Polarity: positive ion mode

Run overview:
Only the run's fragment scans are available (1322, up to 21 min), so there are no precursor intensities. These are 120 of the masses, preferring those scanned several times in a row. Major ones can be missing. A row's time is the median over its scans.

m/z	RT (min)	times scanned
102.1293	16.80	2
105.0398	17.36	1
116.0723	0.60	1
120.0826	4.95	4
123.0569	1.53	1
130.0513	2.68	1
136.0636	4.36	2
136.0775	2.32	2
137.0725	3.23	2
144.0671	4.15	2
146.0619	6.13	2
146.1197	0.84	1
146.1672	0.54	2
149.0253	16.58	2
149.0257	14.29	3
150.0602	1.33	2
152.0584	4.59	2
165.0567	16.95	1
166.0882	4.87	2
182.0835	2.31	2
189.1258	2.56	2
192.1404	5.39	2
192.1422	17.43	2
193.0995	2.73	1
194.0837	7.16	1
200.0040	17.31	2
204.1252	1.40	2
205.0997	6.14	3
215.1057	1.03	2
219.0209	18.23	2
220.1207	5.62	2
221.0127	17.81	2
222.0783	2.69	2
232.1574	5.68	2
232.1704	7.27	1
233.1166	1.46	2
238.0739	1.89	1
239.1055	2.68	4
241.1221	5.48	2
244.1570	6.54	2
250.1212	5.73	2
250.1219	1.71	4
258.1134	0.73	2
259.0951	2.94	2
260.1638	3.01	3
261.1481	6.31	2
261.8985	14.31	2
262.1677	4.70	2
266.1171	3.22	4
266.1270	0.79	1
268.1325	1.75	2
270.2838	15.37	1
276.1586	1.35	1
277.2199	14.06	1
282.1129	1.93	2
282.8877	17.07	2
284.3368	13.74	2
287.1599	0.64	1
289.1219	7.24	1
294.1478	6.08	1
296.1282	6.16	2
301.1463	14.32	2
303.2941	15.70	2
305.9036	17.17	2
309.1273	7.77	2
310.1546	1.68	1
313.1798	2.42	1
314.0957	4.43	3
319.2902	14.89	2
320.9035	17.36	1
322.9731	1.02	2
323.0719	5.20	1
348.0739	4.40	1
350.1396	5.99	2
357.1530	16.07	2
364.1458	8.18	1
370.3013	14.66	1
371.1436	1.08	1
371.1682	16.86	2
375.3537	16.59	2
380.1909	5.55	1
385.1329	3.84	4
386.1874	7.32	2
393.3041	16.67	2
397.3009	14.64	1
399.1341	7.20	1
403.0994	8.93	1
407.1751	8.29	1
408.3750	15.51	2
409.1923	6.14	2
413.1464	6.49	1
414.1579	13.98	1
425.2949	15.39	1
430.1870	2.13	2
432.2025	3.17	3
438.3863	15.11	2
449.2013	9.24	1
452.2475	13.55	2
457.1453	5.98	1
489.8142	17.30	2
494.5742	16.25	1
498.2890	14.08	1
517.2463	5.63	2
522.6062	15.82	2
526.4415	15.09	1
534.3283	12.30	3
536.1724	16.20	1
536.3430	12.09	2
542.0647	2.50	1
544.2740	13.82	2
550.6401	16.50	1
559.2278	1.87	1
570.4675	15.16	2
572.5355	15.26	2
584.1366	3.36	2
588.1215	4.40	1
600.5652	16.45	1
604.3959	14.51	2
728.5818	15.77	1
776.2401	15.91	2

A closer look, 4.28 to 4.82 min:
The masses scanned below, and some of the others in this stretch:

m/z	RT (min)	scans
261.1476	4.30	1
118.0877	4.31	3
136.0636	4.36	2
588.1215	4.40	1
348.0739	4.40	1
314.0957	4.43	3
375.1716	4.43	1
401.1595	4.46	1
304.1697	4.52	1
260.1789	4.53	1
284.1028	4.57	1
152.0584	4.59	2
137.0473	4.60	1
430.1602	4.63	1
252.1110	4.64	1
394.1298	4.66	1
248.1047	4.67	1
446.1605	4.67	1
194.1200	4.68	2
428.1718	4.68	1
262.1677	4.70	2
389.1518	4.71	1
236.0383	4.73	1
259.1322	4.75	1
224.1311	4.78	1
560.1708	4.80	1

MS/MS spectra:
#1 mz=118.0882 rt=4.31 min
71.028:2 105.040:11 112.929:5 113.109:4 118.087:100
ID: Ion formula probably C5H12NO2+.

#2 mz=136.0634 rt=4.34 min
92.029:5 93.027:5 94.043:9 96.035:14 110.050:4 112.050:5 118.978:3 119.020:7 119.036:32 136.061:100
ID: Ion formula C5H6N5+; adduct and structure open.

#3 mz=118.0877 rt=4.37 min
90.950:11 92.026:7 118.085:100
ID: Ion formula probably C5H12NO2+. A better scan would help confirm this.

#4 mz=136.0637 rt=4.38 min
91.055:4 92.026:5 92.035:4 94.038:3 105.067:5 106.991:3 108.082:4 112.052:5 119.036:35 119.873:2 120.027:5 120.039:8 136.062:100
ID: Ion formula C5H6N5+; adduct and structure open. Estimated probability 0.98. Class: Imidazopyrimidines.
Fragment ions: 92.026 C4H2N3+ (CH4N2 lost) | 94.038 C4H4N3+ (CH2N2 lost) | 119.036 C5H3N4+ (NH3 lost) | 136.062 C5H6N5+ (precursor)

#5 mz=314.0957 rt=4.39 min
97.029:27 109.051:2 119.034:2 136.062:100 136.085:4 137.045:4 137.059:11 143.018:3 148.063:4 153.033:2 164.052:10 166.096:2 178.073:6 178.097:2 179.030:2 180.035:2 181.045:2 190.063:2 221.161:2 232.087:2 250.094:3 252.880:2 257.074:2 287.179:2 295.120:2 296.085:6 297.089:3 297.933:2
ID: [M+H]+ of C11H15N5O4S; best candidate, uncertain: 5'-Deoxy-5'-(methylsulfinyl)adenosine, C[S+]([O-])CC1OC(n2cnc3c(N)ncnc32)C(O)C1O. Estimated probability 0.68. Class: 5'-deoxyribonucleosides.
Candidates for C11H15N5O4S [M+H]+, with the chance of each: 5'-Deoxy-5'-(methylsulfinyl)adenosine, C[S+]([O-])CC1OC(n2cnc3c(N)ncnc32)C(O)C1O 68% | something else 32%
Fragment ions: 97.029 C5H5O2+ | 137.059 C8H9O2+ | 148.063 C6H6N5+ | 164.052 C9H10NS+ | 178.073 C7H8N5O+ | 296.085 C11H14N5O3S+ (H2O lost)

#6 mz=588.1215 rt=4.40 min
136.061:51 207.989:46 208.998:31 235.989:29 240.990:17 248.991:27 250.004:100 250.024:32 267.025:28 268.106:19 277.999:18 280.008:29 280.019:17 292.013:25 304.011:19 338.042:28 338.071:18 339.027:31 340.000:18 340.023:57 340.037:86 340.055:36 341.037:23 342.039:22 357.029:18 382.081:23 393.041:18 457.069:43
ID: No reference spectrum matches. Ranked ion formulas (unconfirmed): C30H22NO12+, score 0.10.

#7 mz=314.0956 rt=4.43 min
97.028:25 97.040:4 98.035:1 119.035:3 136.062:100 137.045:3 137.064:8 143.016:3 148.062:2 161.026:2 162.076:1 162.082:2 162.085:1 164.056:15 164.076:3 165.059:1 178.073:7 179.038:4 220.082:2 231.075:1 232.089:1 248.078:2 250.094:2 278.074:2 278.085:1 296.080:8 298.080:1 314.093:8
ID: [M+H]+ of C11H15N5O4S, probably 5'-Deoxy-5'-(methylsulfinyl)adenosine, C[S+]([O-])CC1OC(n2cnc3c(N)ncnc32)C(O)C1O. Estimated probability 0.70. Class: 5'-deoxyribonucleosides.
Candidates for C11H15N5O4S [M+H]+, with the chance of each: 5'-Deoxy-5'-(methylsulfinyl)adenosine, C[S+]([O-])CC1OC(n2cnc3c(N)ncnc32)C(O)C1O 70% | something else 30%
Fragment ions: 97.028 C5H5O2+ | 164.056 C6H6N5O+ | 178.073 C7H8N5O+ | 296.080 C11H14N5O3S+ (H2O lost) | 314.093 C11H16N5O4S+ (precursor)

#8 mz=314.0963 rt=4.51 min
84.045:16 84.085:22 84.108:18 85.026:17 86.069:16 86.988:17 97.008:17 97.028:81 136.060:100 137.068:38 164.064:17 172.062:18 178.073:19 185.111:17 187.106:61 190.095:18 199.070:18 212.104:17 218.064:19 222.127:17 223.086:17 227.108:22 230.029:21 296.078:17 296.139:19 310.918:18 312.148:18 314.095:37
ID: [M+H]+ of C11H15N5O4S; best candidate, uncertain: 5'-Deoxy-5'-(methylsulfinyl)adenosine, C[S+]([O-])CC1OC(n2cnc3c(N)ncnc32)C(O)C1O. A better scan would help confirm this. Estimated probability 0.60.
Candidates for C11H15N5O4S [M+H]+, with the chance of each: 5'-Deoxy-5'-(methylsulfinyl)adenosine, C[S+]([O-])CC1OC(n2cnc3c(N)ncnc32)C(O)C1O 60% | something else 40%
Fragment ions: 84.045 C4H6NO+ | 97.028 C5H5O2+ | 136.060 C4H10NO4+ | 178.073 C7H8N5O+ | 212.104 C9H14N3O3+ | 296.078 C11H14N5O3S+ (H2O lost) | 314.095 C11H16N5O4S+ (precursor)

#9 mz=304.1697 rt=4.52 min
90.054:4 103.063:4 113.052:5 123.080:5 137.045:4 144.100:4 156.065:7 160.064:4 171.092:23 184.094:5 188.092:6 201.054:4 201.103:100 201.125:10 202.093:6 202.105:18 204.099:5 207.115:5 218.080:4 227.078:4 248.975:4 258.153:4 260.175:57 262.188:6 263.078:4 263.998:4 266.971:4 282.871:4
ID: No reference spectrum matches. Ranked ion formulas (unconfirmed): C14H27NO4P+, score 0.35. Losses from the precursor: CO2 to 260.175.

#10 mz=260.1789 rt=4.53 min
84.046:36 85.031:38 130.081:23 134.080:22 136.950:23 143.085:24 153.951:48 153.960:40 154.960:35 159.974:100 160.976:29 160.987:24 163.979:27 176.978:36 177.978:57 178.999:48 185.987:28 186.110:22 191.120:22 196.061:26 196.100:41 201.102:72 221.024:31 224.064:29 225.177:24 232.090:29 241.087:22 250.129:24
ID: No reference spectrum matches. No formula scored well. Losses from the precursor: C3H9N to 201.102. By mass alone: 84.046 C4H6NO+. Commonly read as 84.046 (glutamate or glutamine fragment), though other structures fit.

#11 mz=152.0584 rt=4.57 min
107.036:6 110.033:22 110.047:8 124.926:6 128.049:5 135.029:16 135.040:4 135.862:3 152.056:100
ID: Ion formula C5H6N5O+; adduct and structure open.

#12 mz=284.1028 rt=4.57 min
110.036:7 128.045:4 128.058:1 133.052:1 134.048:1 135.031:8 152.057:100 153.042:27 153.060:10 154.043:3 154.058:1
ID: C10H14N5O5+; most likely C10H13N5O5 as [M+H]+. No structure assigned. Estimated probability 1.00. Class: Purine nucleosides.
Candidates for C10H13N5O5 [M+H]+, with the chance of each: Guanosine, Nc1nc2c(ncn2C2OC(CO)C(O)C2O)c(=O)[nH]1 43% | something else 57%
Fragment ions: 110.036 C4H4N3O+ | 135.031 C5H3N4O+ | 152.057 C5H6N5O+ | 153.042 C5H5N4O2+

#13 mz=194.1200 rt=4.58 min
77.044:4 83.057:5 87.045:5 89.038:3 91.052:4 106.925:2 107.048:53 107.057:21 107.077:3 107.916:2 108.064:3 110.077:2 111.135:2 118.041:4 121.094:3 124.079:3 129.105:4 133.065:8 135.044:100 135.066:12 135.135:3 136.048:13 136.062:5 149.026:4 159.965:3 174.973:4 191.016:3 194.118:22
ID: C11H16NO2+; most likely C11H15NO2 as [M+H]+. No structure assigned. A better scan would help confirm this. Estimated probability 0.76.
Fragment ions: 87.045 C4H7O2+ | 107.048 C7H7O+ (C4H9NO lost) | 133.065 C9H9O+ (C2H7NO lost) | 135.044 C8H7O2+ (C3H9N lost) | 194.118 C11H16NO2+ (precursor)

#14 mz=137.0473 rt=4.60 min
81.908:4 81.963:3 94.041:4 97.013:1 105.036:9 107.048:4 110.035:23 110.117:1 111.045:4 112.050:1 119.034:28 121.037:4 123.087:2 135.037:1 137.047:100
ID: C5H5N4O+; most likely C5H4N4O as [M+H]+. No structure assigned. Estimated probability 0.94.
Candidates for C5H4N4O [M+H]+, with the chance of each: Allopurinol, Oc1ncnc2n[nH]cc12 21% | 1-hydroxypurine, On1cnc2ncnc-2c1 18% | 1-hydroxypyrazolo[3,4-d]pyrimidine, On1ncc2cncnc21 13% | 9-hydroxypurine, On1cnc2cncnc21 10% | 3-hydroxypurine, On1cncc2ncnc1-2 4% | something else 34%
Fragment ions: 94.041 C4H4N3+ (HNCO lost) | 110.035 C4H4N3O+ (HCN lost) | 119.034 C5H3N4+ (H2O lost) | 137.047 C5H5N4O+ (precursor)

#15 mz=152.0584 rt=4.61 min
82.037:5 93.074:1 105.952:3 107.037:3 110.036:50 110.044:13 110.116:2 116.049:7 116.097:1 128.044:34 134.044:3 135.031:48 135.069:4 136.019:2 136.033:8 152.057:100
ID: Ion formula C5H6N5O+; adduct and structure open. A better scan would help confirm this. Estimated probability 0.98.
Fragment ions: 107.037 C4H3N4+ (CH3NO lost) | 110.036 C4H4N3O+ (CH2N2 lost) | 135.031 C5H3N4O+ (NH3 lost) | 152.057 C5H6N5O+ (precursor)

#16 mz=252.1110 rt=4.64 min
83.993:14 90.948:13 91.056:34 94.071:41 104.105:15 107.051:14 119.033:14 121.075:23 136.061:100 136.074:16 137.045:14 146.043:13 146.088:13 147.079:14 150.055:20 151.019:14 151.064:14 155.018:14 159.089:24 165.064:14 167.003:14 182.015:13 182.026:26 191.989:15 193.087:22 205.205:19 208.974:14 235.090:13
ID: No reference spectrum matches. No formula scored well. By mass alone: 104.105 C5H14NO+.

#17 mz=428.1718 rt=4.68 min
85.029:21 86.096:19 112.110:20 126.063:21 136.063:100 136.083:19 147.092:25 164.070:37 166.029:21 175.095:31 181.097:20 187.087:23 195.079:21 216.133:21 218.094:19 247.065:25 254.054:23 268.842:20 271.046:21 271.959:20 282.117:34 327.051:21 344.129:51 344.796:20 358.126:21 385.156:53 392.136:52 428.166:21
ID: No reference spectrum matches. No formula scored well. By mass alone: 86.096 C5H12N+. Commonly read as 86.096 (leucine or isoleucine immonium), though other structures fit.

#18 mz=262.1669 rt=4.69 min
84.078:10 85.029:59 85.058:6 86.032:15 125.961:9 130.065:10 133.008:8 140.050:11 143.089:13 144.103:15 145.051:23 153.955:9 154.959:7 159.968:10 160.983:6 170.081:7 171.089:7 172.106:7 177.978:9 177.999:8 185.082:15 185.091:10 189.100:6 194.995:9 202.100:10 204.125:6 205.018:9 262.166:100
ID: Fragments are those of a acylcarnitine. Mass fits CAR 5:0;O, C12H23NO5, as [M+H]+.
Fragment ions: 85.029 C4H5O2+ | 130.065 C9H8N+ | 144.103 C7H14NO2+ | 145.051 C6H9O4+ | 185.082 C9H13O4+ | 204.125 C9H18NO4+ (C3H6O lost) | 262.166 C12H24NO5+ (precursor)

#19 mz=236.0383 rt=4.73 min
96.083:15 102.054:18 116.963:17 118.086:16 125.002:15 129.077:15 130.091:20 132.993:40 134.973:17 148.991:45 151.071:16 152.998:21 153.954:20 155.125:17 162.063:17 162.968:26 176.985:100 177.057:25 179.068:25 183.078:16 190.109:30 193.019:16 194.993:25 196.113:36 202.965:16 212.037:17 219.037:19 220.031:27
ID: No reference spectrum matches. No formula scored well. By mass alone: 102.054 C4H8NO2+.

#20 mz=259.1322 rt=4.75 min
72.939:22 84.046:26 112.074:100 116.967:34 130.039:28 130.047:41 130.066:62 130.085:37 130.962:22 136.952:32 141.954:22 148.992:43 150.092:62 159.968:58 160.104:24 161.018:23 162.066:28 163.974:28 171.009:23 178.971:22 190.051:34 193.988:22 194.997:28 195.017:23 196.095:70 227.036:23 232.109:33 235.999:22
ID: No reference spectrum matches. No formula scored well. By mass alone: 84.046 C4H6NO+. Commonly read as 84.046 (glutamate or glutamine fragment), though other structures fit.

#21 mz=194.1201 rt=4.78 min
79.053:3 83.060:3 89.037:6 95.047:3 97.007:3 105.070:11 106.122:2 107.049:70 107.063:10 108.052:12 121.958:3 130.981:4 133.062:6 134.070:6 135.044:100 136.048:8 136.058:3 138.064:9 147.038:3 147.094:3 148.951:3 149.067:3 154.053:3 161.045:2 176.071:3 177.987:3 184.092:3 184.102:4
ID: Ion formula probably C11H16NO2+. A better scan would help confirm this. Estimated probability 0.88.
Fragment ions: 89.037 C7H5+ | 105.070 C8H9+ (C3H7NO2 lost) | 107.049 C7H7O+ (C4H9NO lost) | 135.044 C8H7O2+ (C3H9N lost)

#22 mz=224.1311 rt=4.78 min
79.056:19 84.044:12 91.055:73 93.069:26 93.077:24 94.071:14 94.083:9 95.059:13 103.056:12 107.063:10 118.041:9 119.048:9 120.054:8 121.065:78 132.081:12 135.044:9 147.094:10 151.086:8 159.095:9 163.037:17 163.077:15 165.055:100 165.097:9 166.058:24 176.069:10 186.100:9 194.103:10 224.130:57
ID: Ion formula probably C12H18NO3+. Estimated probability 0.88.
Fragment ions: 84.044 C4H6NO+ | 91.055 C7H7+ | 93.069 C7H9+ | 119.048 C8H7O+ | 121.065 C8H9O+ | 132.081 C9H10N+ (C3H8O3 lost) | 135.044 C8H7O2+ (C4H11NO lost) | 163.077 C10H11O2+ (C2H7NO lost) | 165.055 C9H9O3+ (C3H9N lost) | 224.130 C12H18NO3+ (precursor)

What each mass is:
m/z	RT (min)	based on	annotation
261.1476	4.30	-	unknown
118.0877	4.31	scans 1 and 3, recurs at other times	tentatively C5H12NO2+ (perhaps background, or a peak's tail)
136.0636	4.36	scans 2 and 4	probably C5H6N5+
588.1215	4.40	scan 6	unknown
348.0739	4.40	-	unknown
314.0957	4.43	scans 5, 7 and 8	likely 5'-Deoxy-5'-(methylsulfinyl)adenosine, C11H15N5O4S [M+H]+
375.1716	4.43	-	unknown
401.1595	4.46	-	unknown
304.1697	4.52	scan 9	unknown
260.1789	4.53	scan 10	unknown
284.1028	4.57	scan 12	probably C10H13N5O5 [M+H]+
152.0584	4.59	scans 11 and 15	probably C5H6N5O+
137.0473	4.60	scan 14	probably C5H4N4O [M+H]+
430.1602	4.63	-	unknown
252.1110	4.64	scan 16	unknown
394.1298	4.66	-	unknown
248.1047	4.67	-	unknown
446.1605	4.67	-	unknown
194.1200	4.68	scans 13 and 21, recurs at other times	probably C11H15NO2 [M+H]+ (perhaps background, or a peak's tail)
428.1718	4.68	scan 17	unknown
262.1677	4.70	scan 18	CAR 5:0;O, C12H23NO5 [M+H]+
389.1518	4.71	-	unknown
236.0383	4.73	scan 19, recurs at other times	unknown (perhaps background, or a peak's tail)
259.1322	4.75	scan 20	unknown
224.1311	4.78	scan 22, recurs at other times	tentatively C12H18NO3+ (perhaps background, or a peak's tail)
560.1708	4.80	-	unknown